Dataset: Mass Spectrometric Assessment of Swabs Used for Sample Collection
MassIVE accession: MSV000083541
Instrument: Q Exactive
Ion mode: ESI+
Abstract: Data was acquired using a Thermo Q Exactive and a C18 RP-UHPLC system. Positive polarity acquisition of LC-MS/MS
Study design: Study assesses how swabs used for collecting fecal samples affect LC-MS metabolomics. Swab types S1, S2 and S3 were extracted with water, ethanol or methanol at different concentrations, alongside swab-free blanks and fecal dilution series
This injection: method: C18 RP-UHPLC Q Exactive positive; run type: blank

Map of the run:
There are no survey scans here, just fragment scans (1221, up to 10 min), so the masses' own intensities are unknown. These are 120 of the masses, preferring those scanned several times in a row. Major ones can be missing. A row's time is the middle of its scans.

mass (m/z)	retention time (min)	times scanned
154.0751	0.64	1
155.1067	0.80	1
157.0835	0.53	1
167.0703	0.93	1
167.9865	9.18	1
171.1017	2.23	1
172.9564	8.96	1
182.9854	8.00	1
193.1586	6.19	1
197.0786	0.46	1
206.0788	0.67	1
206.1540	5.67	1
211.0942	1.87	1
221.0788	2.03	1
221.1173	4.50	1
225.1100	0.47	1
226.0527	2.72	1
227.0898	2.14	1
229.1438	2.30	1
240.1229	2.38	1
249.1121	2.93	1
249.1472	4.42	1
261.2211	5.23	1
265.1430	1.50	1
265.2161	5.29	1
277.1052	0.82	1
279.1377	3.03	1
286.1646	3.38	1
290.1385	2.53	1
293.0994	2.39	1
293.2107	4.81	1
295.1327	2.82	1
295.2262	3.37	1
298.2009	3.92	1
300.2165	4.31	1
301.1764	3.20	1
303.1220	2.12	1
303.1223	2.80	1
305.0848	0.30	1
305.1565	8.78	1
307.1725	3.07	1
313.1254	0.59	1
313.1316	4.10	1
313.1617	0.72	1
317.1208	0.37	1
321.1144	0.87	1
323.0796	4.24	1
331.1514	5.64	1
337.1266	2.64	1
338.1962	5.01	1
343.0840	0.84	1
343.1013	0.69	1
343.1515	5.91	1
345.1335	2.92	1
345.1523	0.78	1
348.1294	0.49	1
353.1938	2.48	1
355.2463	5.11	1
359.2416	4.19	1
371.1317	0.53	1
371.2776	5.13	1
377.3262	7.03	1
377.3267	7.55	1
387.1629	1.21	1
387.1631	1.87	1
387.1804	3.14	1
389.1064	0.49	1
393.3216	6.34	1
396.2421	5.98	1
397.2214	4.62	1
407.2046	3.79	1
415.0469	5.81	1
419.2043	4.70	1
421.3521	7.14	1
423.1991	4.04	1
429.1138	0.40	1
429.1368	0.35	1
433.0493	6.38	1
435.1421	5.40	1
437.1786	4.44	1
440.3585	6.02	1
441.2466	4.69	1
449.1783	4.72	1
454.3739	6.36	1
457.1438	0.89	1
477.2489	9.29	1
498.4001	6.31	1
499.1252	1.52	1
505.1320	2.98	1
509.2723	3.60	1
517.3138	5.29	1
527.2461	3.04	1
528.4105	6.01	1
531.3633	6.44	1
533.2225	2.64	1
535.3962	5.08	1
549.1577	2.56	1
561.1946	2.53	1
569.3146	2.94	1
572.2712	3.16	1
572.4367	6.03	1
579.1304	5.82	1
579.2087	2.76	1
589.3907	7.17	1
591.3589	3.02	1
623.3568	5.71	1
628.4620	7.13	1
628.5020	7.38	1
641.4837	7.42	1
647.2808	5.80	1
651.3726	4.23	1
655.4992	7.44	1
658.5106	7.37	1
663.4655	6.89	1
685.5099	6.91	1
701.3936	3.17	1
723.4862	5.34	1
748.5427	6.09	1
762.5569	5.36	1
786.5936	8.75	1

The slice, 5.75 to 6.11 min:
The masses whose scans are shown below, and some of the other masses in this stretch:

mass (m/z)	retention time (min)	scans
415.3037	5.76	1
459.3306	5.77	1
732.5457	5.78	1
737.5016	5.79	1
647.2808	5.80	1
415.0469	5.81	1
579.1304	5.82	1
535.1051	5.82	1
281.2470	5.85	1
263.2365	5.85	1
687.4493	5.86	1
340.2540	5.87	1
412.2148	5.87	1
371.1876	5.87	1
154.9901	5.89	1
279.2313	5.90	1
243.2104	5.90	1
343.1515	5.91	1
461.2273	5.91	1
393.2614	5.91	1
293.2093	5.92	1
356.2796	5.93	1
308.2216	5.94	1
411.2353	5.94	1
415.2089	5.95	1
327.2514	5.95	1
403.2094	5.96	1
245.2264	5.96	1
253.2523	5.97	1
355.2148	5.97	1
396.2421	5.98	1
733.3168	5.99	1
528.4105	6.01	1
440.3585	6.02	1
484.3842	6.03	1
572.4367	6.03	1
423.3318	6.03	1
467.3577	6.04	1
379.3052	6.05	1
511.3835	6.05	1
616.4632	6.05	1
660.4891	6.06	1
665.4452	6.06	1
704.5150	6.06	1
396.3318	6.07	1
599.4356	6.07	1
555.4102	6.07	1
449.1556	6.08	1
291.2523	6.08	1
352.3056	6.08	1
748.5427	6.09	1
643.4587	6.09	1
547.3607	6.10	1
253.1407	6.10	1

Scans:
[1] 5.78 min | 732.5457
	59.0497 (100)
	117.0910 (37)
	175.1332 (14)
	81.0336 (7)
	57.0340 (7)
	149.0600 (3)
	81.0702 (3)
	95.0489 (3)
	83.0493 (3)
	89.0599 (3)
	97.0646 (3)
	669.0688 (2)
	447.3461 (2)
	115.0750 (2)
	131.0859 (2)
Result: Best structure, with high confidence: PPG (12), CC(O)COC(C)COC(C)COC(C)COC(C)COC(C)COC(C)COC(C)COC(C)COC(C)COC(C)COC(C)CO (C36H74O13, [M+NH4]+). Class: Organooxygen compounds.
Peaks:
  m/z 57.0340 C3H5O+
  m/z 59.0497 C3H7O+
  m/z 81.0336 C5H5O+
  m/z 117.0910 C6H13O2+
  m/z 175.1332 C9H19O3+
Ranked candidates for C36H74O13 [M+NH4]+:
  0.93 PPG (12), CC(O)COC(C)COC(C)COC(C)COC(C)COC(C)COC(C)COC(C)COC(C)COC(C)COC(C)COC(C)CO
  0.07 other

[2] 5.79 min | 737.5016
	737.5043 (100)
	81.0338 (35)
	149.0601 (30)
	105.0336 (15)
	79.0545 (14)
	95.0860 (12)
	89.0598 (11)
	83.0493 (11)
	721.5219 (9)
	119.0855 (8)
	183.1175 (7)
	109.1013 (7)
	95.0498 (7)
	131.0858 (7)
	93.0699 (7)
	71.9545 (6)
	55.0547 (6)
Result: Elutes with scan 1, and together they fit one molecule, C36H74O13, as [M+NH4]+ there and [M+Na]+ here. [M+Na]+ of C36H74O13, probably PPG (12), CC(O)COC(C)COC(C)COC(C)COC(C)COC(C)COC(C)COC(C)COC(C)COC(C)COC(C)COC(C)CO. Class: Organooxygen compounds. Another ion of the same compound would help confirm this.
Peaks:
  m/z 55.0547 C4H7+
  m/z 79.0545 C6H7+
  m/z 81.0338 C5H5O+
  m/z 83.0493 C5H7O+
  m/z 89.0598 C4H9O2+ (piece *COC(C)CO)
  m/z 93.0699 C7H9+
  m/z 95.0498 C6H7O+
  m/z 95.0860 C7H11+
  m/z 105.0336 C7H5O+
  m/z 109.1013 C8H13+
  m/z 119.0855 C9H11+
  m/z 131.0858 C10H11+
  m/z 149.0601 C9H9O2+
  m/z 183.1175 C14H15+
  m/z 737.5043 C36H74NaO13+ (precursor)

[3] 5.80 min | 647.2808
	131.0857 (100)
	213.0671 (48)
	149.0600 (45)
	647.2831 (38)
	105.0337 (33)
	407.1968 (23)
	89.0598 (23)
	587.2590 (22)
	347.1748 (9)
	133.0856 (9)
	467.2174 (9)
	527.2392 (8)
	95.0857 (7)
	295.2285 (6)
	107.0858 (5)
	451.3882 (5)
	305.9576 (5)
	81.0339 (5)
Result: Neutral losses: C2H4O2 to 587.2590. Low-mass fragments fit 131.0857 C10H11+, 107.0858 C8H11+, 95.0857 C7H11+, 89.0598 C4H9O2+. Commonly read as 89.0598 (polyethylene glycol unit), though other structures fit. Tentative formulas, best first: C32H43N2O12+ 0.28. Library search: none.

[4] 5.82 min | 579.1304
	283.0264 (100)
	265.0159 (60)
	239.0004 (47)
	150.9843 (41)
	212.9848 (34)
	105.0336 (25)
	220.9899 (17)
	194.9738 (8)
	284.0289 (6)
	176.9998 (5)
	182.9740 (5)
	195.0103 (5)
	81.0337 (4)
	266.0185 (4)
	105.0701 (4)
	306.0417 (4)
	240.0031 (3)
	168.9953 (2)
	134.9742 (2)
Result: Tentative formulas, best first: C30H27O10S+ 0.37. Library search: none.

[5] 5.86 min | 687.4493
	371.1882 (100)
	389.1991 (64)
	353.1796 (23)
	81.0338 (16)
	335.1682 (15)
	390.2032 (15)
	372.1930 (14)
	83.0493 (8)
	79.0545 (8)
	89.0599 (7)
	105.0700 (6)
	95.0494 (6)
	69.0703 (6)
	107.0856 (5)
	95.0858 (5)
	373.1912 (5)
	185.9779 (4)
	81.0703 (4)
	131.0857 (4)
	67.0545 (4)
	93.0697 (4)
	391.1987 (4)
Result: Low-mass fragments fit 107.0856 C8H11+, 105.0700 C8H9+, 95.0494 C6H7O+, 89.0599 C4H9O2+, 83.0493 C5H7O+, 81.0338 C5H5O+, 79.0545 C6H7+, 69.0703 C5H9+. Tentative formulas, best first: C37H67O9S+ 0.27. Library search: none.

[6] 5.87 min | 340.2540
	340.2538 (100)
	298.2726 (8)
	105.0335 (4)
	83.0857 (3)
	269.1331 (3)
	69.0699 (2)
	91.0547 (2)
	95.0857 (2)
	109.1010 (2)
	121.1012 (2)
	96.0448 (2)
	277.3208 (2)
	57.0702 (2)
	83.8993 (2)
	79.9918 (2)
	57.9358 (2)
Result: Low-mass fragments fit 121.1012 C9H13+, 109.1010 C8H13+, 96.0448 C5H6NO+, 95.0857 C7H11+, 91.0547 C7H7+, 83.0857 C6H11+, 69.0699 C5H9+, 57.0702 C4H9+. Commonly read as 91.0547 (benzyl or tropylium), though other structures fit. Formula: undetermined. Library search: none.

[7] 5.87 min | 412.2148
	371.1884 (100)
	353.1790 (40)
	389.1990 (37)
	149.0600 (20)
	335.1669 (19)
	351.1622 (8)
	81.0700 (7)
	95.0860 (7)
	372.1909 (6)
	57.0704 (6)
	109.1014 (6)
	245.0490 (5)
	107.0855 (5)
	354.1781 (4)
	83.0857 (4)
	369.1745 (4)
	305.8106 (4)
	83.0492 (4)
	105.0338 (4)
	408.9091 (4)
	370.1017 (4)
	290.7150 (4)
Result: Low-mass fragments fit 109.1014 C8H13+, 95.0860 C7H11+, 81.0700 C6H9+, 57.0704 C4H9+. Formula: undetermined. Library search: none.

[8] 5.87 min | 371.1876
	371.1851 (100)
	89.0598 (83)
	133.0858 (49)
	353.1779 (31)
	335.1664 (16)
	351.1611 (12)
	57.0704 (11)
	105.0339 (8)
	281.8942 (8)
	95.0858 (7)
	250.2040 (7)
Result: Neutral losses: H2O to 353.1779, 2 H2O to 335.1664. Tentative formulas, best first: C19H31O5S+ 0.60. Assuming C19H31O5S+: assigned ions: 353.1779 C19H29O4S+, 335.1664 C19H27O3S+, 105.0339 C7H5O+, 95.0858 C7H11+, 57.0704 C4H9+. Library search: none.

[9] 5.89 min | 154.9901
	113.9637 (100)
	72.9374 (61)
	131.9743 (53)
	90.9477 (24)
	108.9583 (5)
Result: Reads as inorganic or metal-containing ion.

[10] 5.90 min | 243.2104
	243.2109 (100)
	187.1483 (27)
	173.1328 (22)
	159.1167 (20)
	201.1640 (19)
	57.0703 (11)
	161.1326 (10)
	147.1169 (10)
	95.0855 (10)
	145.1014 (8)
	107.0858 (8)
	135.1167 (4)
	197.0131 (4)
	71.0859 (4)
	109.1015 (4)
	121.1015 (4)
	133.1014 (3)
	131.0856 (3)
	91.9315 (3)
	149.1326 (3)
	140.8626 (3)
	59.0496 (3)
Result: Ion formula C18H27+; adduct and structure open.
Peaks:
  m/z 57.0703 C4H9+
  m/z 71.0859 C5H11+
  m/z 95.0855 C7H11+
  m/z 107.0858 C8H11+
  m/z 109.1015 C8H13+
  m/z 121.1015 C9H13+
  m/z 131.0856 C10H11+
  m/z 133.1014 C10H13+
  m/z 135.1167 C10H15+
  m/z 145.1014 C11H13+ (loss of C7H14)
  m/z 147.1169 C11H15+ (loss of C7H12)
  m/z 149.1326 C11H17+ (loss of C7H10)
  m/z 159.1167 C12H15+ (loss of C6H12)
  m/z 161.1326 C12H17+ (loss of C6H10)
  m/z 173.1328 C13H17+ (loss of C5H10)
  m/z 187.1483 C14H19+ (loss of C4H8)
  m/z 201.1640 C15H21+ (loss of C3H6)
  m/z 243.2109 C18H27+ (precursor)
Ranked candidates:
  0.06 CC(=CCO)C1=CC2=C(CCCC1)CCCC2(C)C as [M+H-H2O]+
  0.04 CC1=CCC2(O)C(C)(C)C3CC1C2(C)CC3=C(C)C as [M+H-H2O]+
  0.03 C=C1C=C2CCC3CCCC2(C3C)C2C1C2(C)C as [M+H]+
  0.87 other

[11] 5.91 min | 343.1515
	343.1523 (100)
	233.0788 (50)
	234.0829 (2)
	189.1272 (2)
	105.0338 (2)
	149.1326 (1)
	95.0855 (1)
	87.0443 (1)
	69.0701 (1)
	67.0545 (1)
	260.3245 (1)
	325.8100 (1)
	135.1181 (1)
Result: Ion C18H24NaO5+, likely [M+Na]+ of C18H24O5; structure open.
Peaks:
  m/z 189.1272 C13H17O+
  m/z 233.0788 C11H14NaO4+
  m/z 343.1523 C18H24NaO5+ (precursor)
Ranked candidates for C18H24O5 [M+Na]+:
  0.07 COc1cc(C=CCO)cc(OC)c1OC(=O)C1CCCCC1 (in silico)
  0.03 O=C(Oc1cocc1OC(=O)C1CCCCC1)C1CCCCC1 (in silico)
  0.90 other

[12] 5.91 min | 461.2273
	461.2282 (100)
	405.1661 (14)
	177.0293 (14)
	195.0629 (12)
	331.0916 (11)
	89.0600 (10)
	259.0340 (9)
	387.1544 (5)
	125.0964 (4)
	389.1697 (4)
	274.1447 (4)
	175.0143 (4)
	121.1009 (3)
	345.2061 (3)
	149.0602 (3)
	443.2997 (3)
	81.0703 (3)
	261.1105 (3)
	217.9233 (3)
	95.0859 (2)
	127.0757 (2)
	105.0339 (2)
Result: Ion C20H39NaO8P+, likely [M+Na]+ of C20H39O8P; structure open. Another ion of the same compound would help confirm this.
Peaks:
  m/z 81.0703 C6H9+
  m/z 89.0600 C4H9O2+
  m/z 95.0859 C7H11+
  m/z 105.0339 C7H5O+
  m/z 121.1009 C9H13+
  m/z 125.0964 C8H13O+
  m/z 127.0757 C7H11O2+
  m/z 149.0602 C9H9O2+
  m/z 177.0293 C4H11NaO4P+
  m/z 195.0629 C8H12NaO4+
  m/z 259.0340 C8H13NaO6P+
  m/z 261.1105 C8H22O7P+
  m/z 331.0916 C12H21NaO7P+
  m/z 387.1544 C16H29NaO7P+ (loss of C4H10O)
  m/z 389.1697 C16H31NaO7P+ (loss of C4H8O)
  m/z 405.1661 C16H31NaO8P+ (loss of C4H8)
  m/z 461.2282 C20H39NaO8P+ (precursor)

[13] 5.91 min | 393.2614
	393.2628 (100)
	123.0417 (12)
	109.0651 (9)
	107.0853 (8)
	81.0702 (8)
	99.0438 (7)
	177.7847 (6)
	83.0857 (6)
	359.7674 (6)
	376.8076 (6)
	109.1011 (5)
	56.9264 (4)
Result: Best ion formula, uncertain: C21H38NaO5+. Another ion of the same compound would help confirm this.
Peaks:
  m/z 81.0702 C6H9+
  m/z 83.0857 C6H11+
  m/z 99.0438 C5H7O2+
  m/z 107.0853 C8H11+
  m/z 109.0651 C7H9O+
  m/z 109.1011 C8H13+
  m/z 123.0417 C5H8NaO2+
  m/z 393.2628 C21H38NaO5+ (precursor)

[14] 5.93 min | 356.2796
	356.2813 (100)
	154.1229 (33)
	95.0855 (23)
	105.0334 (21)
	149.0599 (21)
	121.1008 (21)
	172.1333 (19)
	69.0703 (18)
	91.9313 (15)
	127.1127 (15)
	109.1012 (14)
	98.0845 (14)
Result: Best ion formula, uncertain: C20H38NO4+.
Peaks:
  m/z 69.0703 C5H9+
  m/z 95.0855 C7H11+
  m/z 105.0334 C7H5O+
  m/z 109.1012 C8H13+
  m/z 121.1008 C9H13+
  m/z 127.1127 C8H15O+
  m/z 149.0599 C9H9O2+
  m/z 154.1229 C9H16NO+
  m/z 172.1333 C9H18NO2+
  m/z 356.2813 C20H38NO4+ (precursor)
Ranked candidates for C20H34O4 [M+NH4]+:
  0.26 Nuapapuin a methyl ester, COC(=O)C(C)C1CCC(C)(CCC2=C(C)CCCC2(C)C)OO1
  0.09 Nuapapuin b, C=C1CCCC(C)(C)C1CCC1(C)CCC(C(C)C(=O)OC)OO1
  0.65 other

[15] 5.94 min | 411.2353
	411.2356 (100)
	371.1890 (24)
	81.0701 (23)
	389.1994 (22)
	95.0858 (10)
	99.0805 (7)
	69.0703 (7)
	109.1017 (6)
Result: Best ion formula, uncertain: C20H36NaO7+. A better scan would help confirm this.
Peaks:
  m/z 69.0703 C5H9+
  m/z 81.0701 C6H9+
  m/z 95.0858 C7H11+
  m/z 99.0805 C6H11O+
  m/z 109.1017 C8H13+
  m/z 411.2356 C20H36NaO7+ (precursor)

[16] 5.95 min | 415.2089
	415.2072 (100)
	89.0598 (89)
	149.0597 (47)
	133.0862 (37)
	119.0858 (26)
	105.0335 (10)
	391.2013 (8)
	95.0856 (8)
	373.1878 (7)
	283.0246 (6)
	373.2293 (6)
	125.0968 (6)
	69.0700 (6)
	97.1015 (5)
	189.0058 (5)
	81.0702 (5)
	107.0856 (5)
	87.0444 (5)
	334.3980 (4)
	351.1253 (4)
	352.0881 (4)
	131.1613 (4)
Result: Best ion formula, uncertain: C22H32NaO6+.
Peaks:
  m/z 69.0700 C5H9+
  m/z 81.0702 C6H9+
  m/z 87.0444 C4H7O2+
  m/z 95.0856 C7H11+
  m/z 97.1015 C7H13+
  m/z 105.0335 C7H5O+
  m/z 107.0856 C8H11+
  m/z 119.0858 C9H11+
  m/z 125.0968 C8H13O+
  m/z 149.0597 C9H9O2+
  m/z 415.2072 C22H32NaO6+ (precursor)

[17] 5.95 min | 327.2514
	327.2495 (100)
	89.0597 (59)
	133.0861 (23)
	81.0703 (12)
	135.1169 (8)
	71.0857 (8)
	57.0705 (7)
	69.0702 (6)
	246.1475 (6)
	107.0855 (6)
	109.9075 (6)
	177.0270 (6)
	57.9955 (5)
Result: Low-mass fragments fit 135.1169 C10H15+, 133.0861 C6H13O3+, 107.0855 C8H11+, 89.0597 C4H9O2+, 81.0703 C6H9+, 71.0857 C5H11+, 69.0702 C5H9+, 57.0705 C4H9+. Commonly read as 133.0861 (polyethylene glycol unit), 89.0597 (polyethylene glycol unit), though other structures fit. Tentative formulas, best first: C19H35O4+ 0.40. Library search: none.

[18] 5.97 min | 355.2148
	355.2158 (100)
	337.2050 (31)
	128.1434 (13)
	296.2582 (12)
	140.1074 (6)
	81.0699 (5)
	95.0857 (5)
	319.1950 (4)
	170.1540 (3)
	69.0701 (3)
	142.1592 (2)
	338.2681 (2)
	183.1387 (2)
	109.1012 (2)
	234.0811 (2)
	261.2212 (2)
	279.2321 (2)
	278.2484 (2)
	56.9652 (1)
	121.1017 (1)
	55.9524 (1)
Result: Neutral losses: H2O to 337.2050, 2 H2O to 319.1950. Low-mass fragments fit 142.1592 C9H20N+, 140.1074 C8H14NO+, 128.1434 C8H18N+, 109.1012 C8H13+, 95.0857 C7H11+, 81.0699 C6H9+, 69.0701 C5H9+. Formula: undetermined. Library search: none.

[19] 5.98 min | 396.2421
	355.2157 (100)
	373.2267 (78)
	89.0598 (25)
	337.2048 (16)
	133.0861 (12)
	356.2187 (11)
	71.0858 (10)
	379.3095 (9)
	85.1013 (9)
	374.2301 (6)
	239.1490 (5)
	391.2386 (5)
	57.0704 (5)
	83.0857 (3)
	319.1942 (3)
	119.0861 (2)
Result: Low-mass fragments fit 133.0861 C6H13O3+, 89.0598 C4H9O2+, 85.1013 C6H13+, 71.0858 C5H11+. Commonly read as 89.0598 (polyethylene glycol unit), though other structures fit. Formula: undetermined. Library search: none.

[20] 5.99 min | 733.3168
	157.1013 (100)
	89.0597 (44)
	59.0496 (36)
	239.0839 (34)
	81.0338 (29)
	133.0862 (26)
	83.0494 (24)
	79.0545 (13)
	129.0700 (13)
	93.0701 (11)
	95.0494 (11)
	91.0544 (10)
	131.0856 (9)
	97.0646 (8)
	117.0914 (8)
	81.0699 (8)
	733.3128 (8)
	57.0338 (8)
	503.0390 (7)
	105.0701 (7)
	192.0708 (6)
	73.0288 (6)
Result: Formula only (level 4): C34H53O15P, [M+H]+.
Peaks:
  m/z 57.0338 C3H5O+
  m/z 59.0496 C3H7O+
  m/z 73.0288 C3H5O2+
  m/z 79.0545 C6H7+
  m/z 81.0338 C5H5O+
  m/z 81.0699 C6H9+
  m/z 83.0494 C5H7O+
  m/z 89.0597 C4H9O2+
  m/z 91.0544 C7H7+
  m/z 93.0701 C7H9+
  m/z 95.0494 C6H7O+
  m/z 97.0646 C6H9O+
  m/z 105.0701 C8H9+
  m/z 117.0914 C6H13O2+
  m/z 129.0700 C10H9+
  m/z 131.0856 C10H11+
  m/z 133.0862 C6H13O3+
  m/z 157.1013 C12H13+
  m/z 239.0839 C12H16O3P+
  m/z 733.3128 C34H54O15P+ (precursor)

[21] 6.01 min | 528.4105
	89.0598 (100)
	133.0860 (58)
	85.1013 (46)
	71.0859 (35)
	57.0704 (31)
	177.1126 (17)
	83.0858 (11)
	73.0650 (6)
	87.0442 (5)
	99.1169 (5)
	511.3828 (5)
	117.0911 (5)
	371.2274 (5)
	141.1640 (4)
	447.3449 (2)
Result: [M+NH4]+ of C26H54O9; probably CCCCCCCCCCOCCOCCOCCOCCOCCOCCOCCOCCO or a near isomer.
Peaks:
  m/z 57.0704 C4H9+
  m/z 71.0859 C5H11+
  m/z 73.0650 C4H9O+
  m/z 83.0858 C6H11+
  m/z 85.1013 C6H13+
  m/z 87.0442 C4H7O2+
  m/z 89.0598 C4H9O2+
  m/z 99.1169 C7H15+
  m/z 117.0911 C6H13O2+
  m/z 133.0860 C6H13O3+
  m/z 141.1640 C10H21+
  m/z 177.1126 C8H17O4+
  m/z 371.2274 C16H35O9+
  m/z 511.3828 C26H55O9+ (loss of NH3)

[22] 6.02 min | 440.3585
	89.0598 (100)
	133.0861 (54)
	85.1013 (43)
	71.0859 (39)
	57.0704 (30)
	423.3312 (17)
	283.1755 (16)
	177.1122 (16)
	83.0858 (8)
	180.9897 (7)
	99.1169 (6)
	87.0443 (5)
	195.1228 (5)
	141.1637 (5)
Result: [M+NH4]+ of C22H46O7; a weak lead is CCCCCCCCCCOCCOCCOCCOCCOCCOCCO or something close to it.
Peaks:
  m/z 57.0704 C4H9+
  m/z 71.0859 C5H11+
  m/z 83.0858 C6H11+
  m/z 85.1013 C6H13+
  m/z 87.0443 C4H7O2+
  m/z 89.0598 C4H9O2+
  m/z 99.1169 C7H15+
  m/z 133.0861 C6H13O3+
  m/z 141.1637 C10H21+
  m/z 177.1122 C8H17O4+
  m/z 195.1228 C8H19O5+
  m/z 283.1755 C12H27O7+
  m/z 423.3312 C22H47O7+ (loss of NH3)

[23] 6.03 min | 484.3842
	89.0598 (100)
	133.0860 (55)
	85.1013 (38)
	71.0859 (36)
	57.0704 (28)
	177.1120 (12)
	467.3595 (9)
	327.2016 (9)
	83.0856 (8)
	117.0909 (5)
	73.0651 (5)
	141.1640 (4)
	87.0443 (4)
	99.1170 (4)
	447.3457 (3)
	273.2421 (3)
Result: [M+NH4]+ of C24H50O8; a weak lead is CCCCCCCCCCOCCOCCOCCOCCOCCOCCOCCO or something close to it. Class: Organooxygen compounds.
Peaks:
  m/z 57.0704 C4H9+
  m/z 71.0859 C5H11+
  m/z 73.0651 C4H9O+
  m/z 83.0856 C6H11+
  m/z 85.1013 C6H13+
  m/z 89.0598 C4H9O2+
  m/z 117.0909 C6H13O2+
  m/z 133.0860 C6H13O3+
  m/z 177.1120 C8H17O4+
  m/z 327.2016 C14H31O8+
  m/z 467.3595 C24H51O8+ (loss of NH3)

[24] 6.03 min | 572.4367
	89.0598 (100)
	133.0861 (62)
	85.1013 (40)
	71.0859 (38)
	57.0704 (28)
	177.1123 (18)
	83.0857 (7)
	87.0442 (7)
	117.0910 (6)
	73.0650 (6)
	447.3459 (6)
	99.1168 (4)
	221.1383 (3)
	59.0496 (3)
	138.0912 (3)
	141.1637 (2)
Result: [M+NH4]+ of C28H58O10; a weak lead is CCCCCCCCCCOCCOCCOCCOCCOCCOCCOCCOCCOCCO or something close to it. Class: Organooxygen compounds.
Peaks:
  m/z 57.0704 C4H9+
  m/z 71.0859 C5H11+
  m/z 73.0650 C4H9O+
  m/z 83.0857 C6H11+
  m/z 85.1013 C6H13+
  m/z 87.0442 C4H7O2+
  m/z 89.0598 C4H9O2+
  m/z 117.0910 C6H13O2+
  m/z 133.0861 C6H13O3+
  m/z 177.1123 C8H17O4+

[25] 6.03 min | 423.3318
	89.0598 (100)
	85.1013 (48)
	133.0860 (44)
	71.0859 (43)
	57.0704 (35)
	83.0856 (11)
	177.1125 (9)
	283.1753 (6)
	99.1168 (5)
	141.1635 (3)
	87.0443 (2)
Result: Appears at about the same time as scan 22, and together they fit one molecule, C22H46O7, as [M+NH4]+ there and [M+H]+ here. [M+H]+ of C22H46O7; a weak lead is CCCCCCCCCCOCCOCCOCCOCCOCCOCCO or something close to it.
Peaks:
  m/z 57.0704 C4H9+
  m/z 71.0859 C5H11+
  m/z 83.0856 C6H11+
  m/z 85.1013 C6H13+
  m/z 89.0598 C4H9O2+
  m/z 99.1168 C7H15+
  m/z 133.0860 C6H13O3+
  m/z 177.1125 C8H17O4+
  m/z 283.1753 C12H27O7+

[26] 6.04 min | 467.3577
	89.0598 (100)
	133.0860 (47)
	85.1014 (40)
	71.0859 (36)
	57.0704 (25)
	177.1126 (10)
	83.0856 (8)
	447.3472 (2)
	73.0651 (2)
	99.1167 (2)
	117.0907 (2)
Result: Appears at about the same time as scan 23, and the two masses fit one molecule, C24H50O8, as [M+NH4]+ there and [M+H]+ here. [M+H]+ of C24H50O8; a weak lead is CCCCCCCCCCOCCOCCOCCOCCOCCOCCOCCO or something close to it.
Peaks:
  m/z 57.0704 C4H9+
  m/z 71.0859 C5H11+
  m/z 83.0856 C6H11+
  m/z 85.1014 C6H13+
  m/z 89.0598 C4H9O2+
  m/z 133.0860 C6H13O3+
  m/z 177.1126 C8H17O4+

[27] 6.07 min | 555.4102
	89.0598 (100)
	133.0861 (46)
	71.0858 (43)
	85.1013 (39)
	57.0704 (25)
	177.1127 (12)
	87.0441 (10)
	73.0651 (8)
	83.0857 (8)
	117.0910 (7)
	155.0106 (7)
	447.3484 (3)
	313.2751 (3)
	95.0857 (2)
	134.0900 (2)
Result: Appears at about the same time as scan 24, and together they fit one molecule, C28H58O10, as [M+NH4]+ there and [M+H]+ here. [M+H]+ of C28H58O10; a weak lead is CCCCCCCCCCOCCOCCOCCOCCOCCOCCOCCOCCOCCO or something close to it. Class: Organooxygen compounds.
Peaks:
  m/z 57.0704 C4H9+
  m/z 71.0858 C5H11+
  m/z 73.0651 C4H9O+
  m/z 83.0857 C6H11+
  m/z 85.1013 C6H13+
  m/z 87.0441 C4H7O2+
  m/z 89.0598 C4H9O2+
  m/z 117.0910 C6H13O2+
  m/z 133.0861 C6H13O3+
  m/z 177.1127 C8H17O4+

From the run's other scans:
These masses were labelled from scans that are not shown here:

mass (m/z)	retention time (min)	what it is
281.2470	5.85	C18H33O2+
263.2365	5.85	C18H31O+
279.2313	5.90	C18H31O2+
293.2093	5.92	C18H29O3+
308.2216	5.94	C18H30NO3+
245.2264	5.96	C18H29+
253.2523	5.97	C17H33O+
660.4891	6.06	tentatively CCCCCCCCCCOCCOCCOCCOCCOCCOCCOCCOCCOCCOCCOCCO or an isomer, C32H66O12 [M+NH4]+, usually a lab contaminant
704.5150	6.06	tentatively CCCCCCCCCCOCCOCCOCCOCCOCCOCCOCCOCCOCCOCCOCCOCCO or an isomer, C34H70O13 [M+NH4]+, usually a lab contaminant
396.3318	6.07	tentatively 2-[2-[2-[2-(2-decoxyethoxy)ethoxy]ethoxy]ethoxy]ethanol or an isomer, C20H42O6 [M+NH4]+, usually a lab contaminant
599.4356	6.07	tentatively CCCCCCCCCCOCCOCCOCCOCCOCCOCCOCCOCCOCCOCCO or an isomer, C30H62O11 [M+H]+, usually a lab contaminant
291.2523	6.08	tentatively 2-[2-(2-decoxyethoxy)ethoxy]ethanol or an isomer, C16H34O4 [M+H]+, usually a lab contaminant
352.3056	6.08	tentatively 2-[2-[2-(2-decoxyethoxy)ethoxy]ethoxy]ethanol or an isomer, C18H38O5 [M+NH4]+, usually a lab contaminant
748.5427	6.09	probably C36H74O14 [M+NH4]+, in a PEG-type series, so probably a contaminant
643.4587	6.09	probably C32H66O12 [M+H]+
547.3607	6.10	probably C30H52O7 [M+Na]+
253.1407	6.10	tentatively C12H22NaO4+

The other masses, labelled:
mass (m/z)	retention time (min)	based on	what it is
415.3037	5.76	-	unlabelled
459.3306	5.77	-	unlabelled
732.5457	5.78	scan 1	PPG (12), C36H74O13 [M+NH4]+, usually a lab contaminant
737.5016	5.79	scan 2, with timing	probably [M+Na]+ of the molecule that gives 732.5457 (PPG (12)), usually a lab contaminant
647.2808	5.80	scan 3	unlabelled
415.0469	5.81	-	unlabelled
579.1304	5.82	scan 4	unlabelled
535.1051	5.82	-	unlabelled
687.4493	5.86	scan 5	unlabelled
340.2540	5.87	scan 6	unlabelled
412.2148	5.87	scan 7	unlabelled
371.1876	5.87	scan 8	unlabelled
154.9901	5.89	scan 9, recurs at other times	probably an inorganic or metal-containing ion (perhaps background, or a peak's tail)
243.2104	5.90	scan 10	C18H27+
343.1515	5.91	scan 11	probably C18H24O5 [M+Na]+
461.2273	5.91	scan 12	probably C20H39O8P [M+Na]+
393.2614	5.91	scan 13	tentatively C21H38NaO5+
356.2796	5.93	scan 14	tentatively C20H38NO4+
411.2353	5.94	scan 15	tentatively C20H36NaO7+
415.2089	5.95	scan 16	tentatively C22H32NaO6+
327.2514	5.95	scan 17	unlabelled
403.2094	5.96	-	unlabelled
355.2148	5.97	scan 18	unlabelled
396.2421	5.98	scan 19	unlabelled
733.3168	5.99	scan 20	probably C34H53O15P [M+H]+
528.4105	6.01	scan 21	likely CCCCCCCCCCOCCOCCOCCOCCOCCOCCOCCOCCO or an isomer, C26H54O9 [M+NH4]+, usually a lab contaminant
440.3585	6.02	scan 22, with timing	probably [M+NH4]+ of the molecule that gives 423.3318 (tentatively CCCCCCCCCCOCCOCCOCCOCCOCCOCCO or an isomer), usually a lab contaminant
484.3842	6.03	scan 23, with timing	probably [M+NH4]+ of the molecule that gives 467.3577 (tentatively CCCCCCCCCCOCCOCCOCCOCCOCCOCCOCCO or an isomer), usually a lab contaminant
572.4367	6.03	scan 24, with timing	probably [M+NH4]+ of the molecule that gives 555.4102 (tentatively CCCCCCCCCCOCCOCCOCCOCCOCCOCCOCCOCCOCCO or an isomer), usually a lab contaminant
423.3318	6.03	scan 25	tentatively CCCCCCCCCCOCCOCCOCCOCCOCCOCCO or an isomer, C22H46O7 [M+H]+, usually a lab contaminant
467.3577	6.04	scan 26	tentatively CCCCCCCCCCOCCOCCOCCOCCOCCOCCOCCO or an isomer, C24H50O8 [M+H]+, usually a lab contaminant
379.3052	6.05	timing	probably [M+H]+ of the molecule that gives 396.3318 (C20H42O6), usually a lab contaminant
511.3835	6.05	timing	probably [M+H]+ of the molecule that gives 528.4105 (likely CCCCCCCCCCOCCOCCOCCOCCOCCOCCOCCOCCO or an isomer), usually a lab contaminant
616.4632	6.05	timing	probably [M+NH4]+ of the molecule that gives 599.4356 (tentatively CCCCCCCCCCOCCOCCOCCOCCOCCOCCOCCOCCOCCOCCO or an isomer), usually a lab contaminant
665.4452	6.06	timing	probably [M+Na]+ of the molecule that gives 660.4891 (tentatively CCCCCCCCCCOCCOCCOCCOCCOCCOCCOCCOCCOCCOCCOCCO or an isomer), usually a lab contaminant
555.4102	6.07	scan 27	tentatively CCCCCCCCCCOCCOCCOCCOCCOCCOCCOCCOCCOCCO or an isomer, C28H58O10 [M+H]+, usually a lab contaminant
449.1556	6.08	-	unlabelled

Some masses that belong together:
- At 5.78 min, 2 masses probably come from one molecule, PPG (12) (C36H74O13), usually a lab contaminant: 732.5457 [M+NH4]+ and 737.5016 [M+Na]+.
- At 6.01 min, 2 masses probably come from one molecule, likely CCCCCCCCCCOCCOCCOCCOCCOCCOCCOCCOCCO or an isomer (C26H54O9), usually a lab contaminant: 528.4105 [M+NH4]+ and 511.3835 [M+H]+.
- At 6.03 min, 2 masses probably come from one molecule, tentatively CCCCCCCCCCOCCOCCOCCOCCOCCOCCO or an isomer (C22H46O7), usually a lab contaminant: 423.3318 [M+H]+ and 440.3585 [M+NH4]+.
- At 6.04 min, 2 masses probably come from one molecule, tentatively CCCCCCCCCCOCCOCCOCCOCCOCCOCCOCCO or an isomer (C24H50O8), usually a lab contaminant: 467.3577 [M+H]+ and 484.3842 [M+NH4]+.
- At 6.06 min, 2 masses probably come from one molecule, tentatively CCCCCCCCCCOCCOCCOCCOCCOCCOCCOCCOCCOCCOCCOCCO or an isomer (C32H66O12), usually a lab contaminant: 660.4891 [M+NH4]+ and 665.4452 [M+Na]+.
- At 6.07 min, 2 masses probably come from one molecule, tentatively 2-[2-[2-[2-(2-decoxyethoxy)ethoxy]ethoxy]ethoxy]ethanol or an isomer (C20H42O6), usually a lab contaminant: 396.3318 [M+NH4]+ and 379.3052 [M+H]+.
- At 6.07 min, 2 masses probably come from one molecule, tentatively CCCCCCCCCCOCCOCCOCCOCCOCCOCCOCCOCCOCCOCCO or an isomer (C30H62O11), usually a lab contaminant: 599.4356 [M+H]+ and 616.4632 [M+NH4]+.
- At 6.07 min, 2 masses probably come from one molecule, tentatively CCCCCCCCCCOCCOCCOCCOCCOCCOCCOCCOCCOCCO or an isomer (C28H58O10), usually a lab contaminant: 555.4102 [M+H]+ and 572.4367 [M+NH4]+.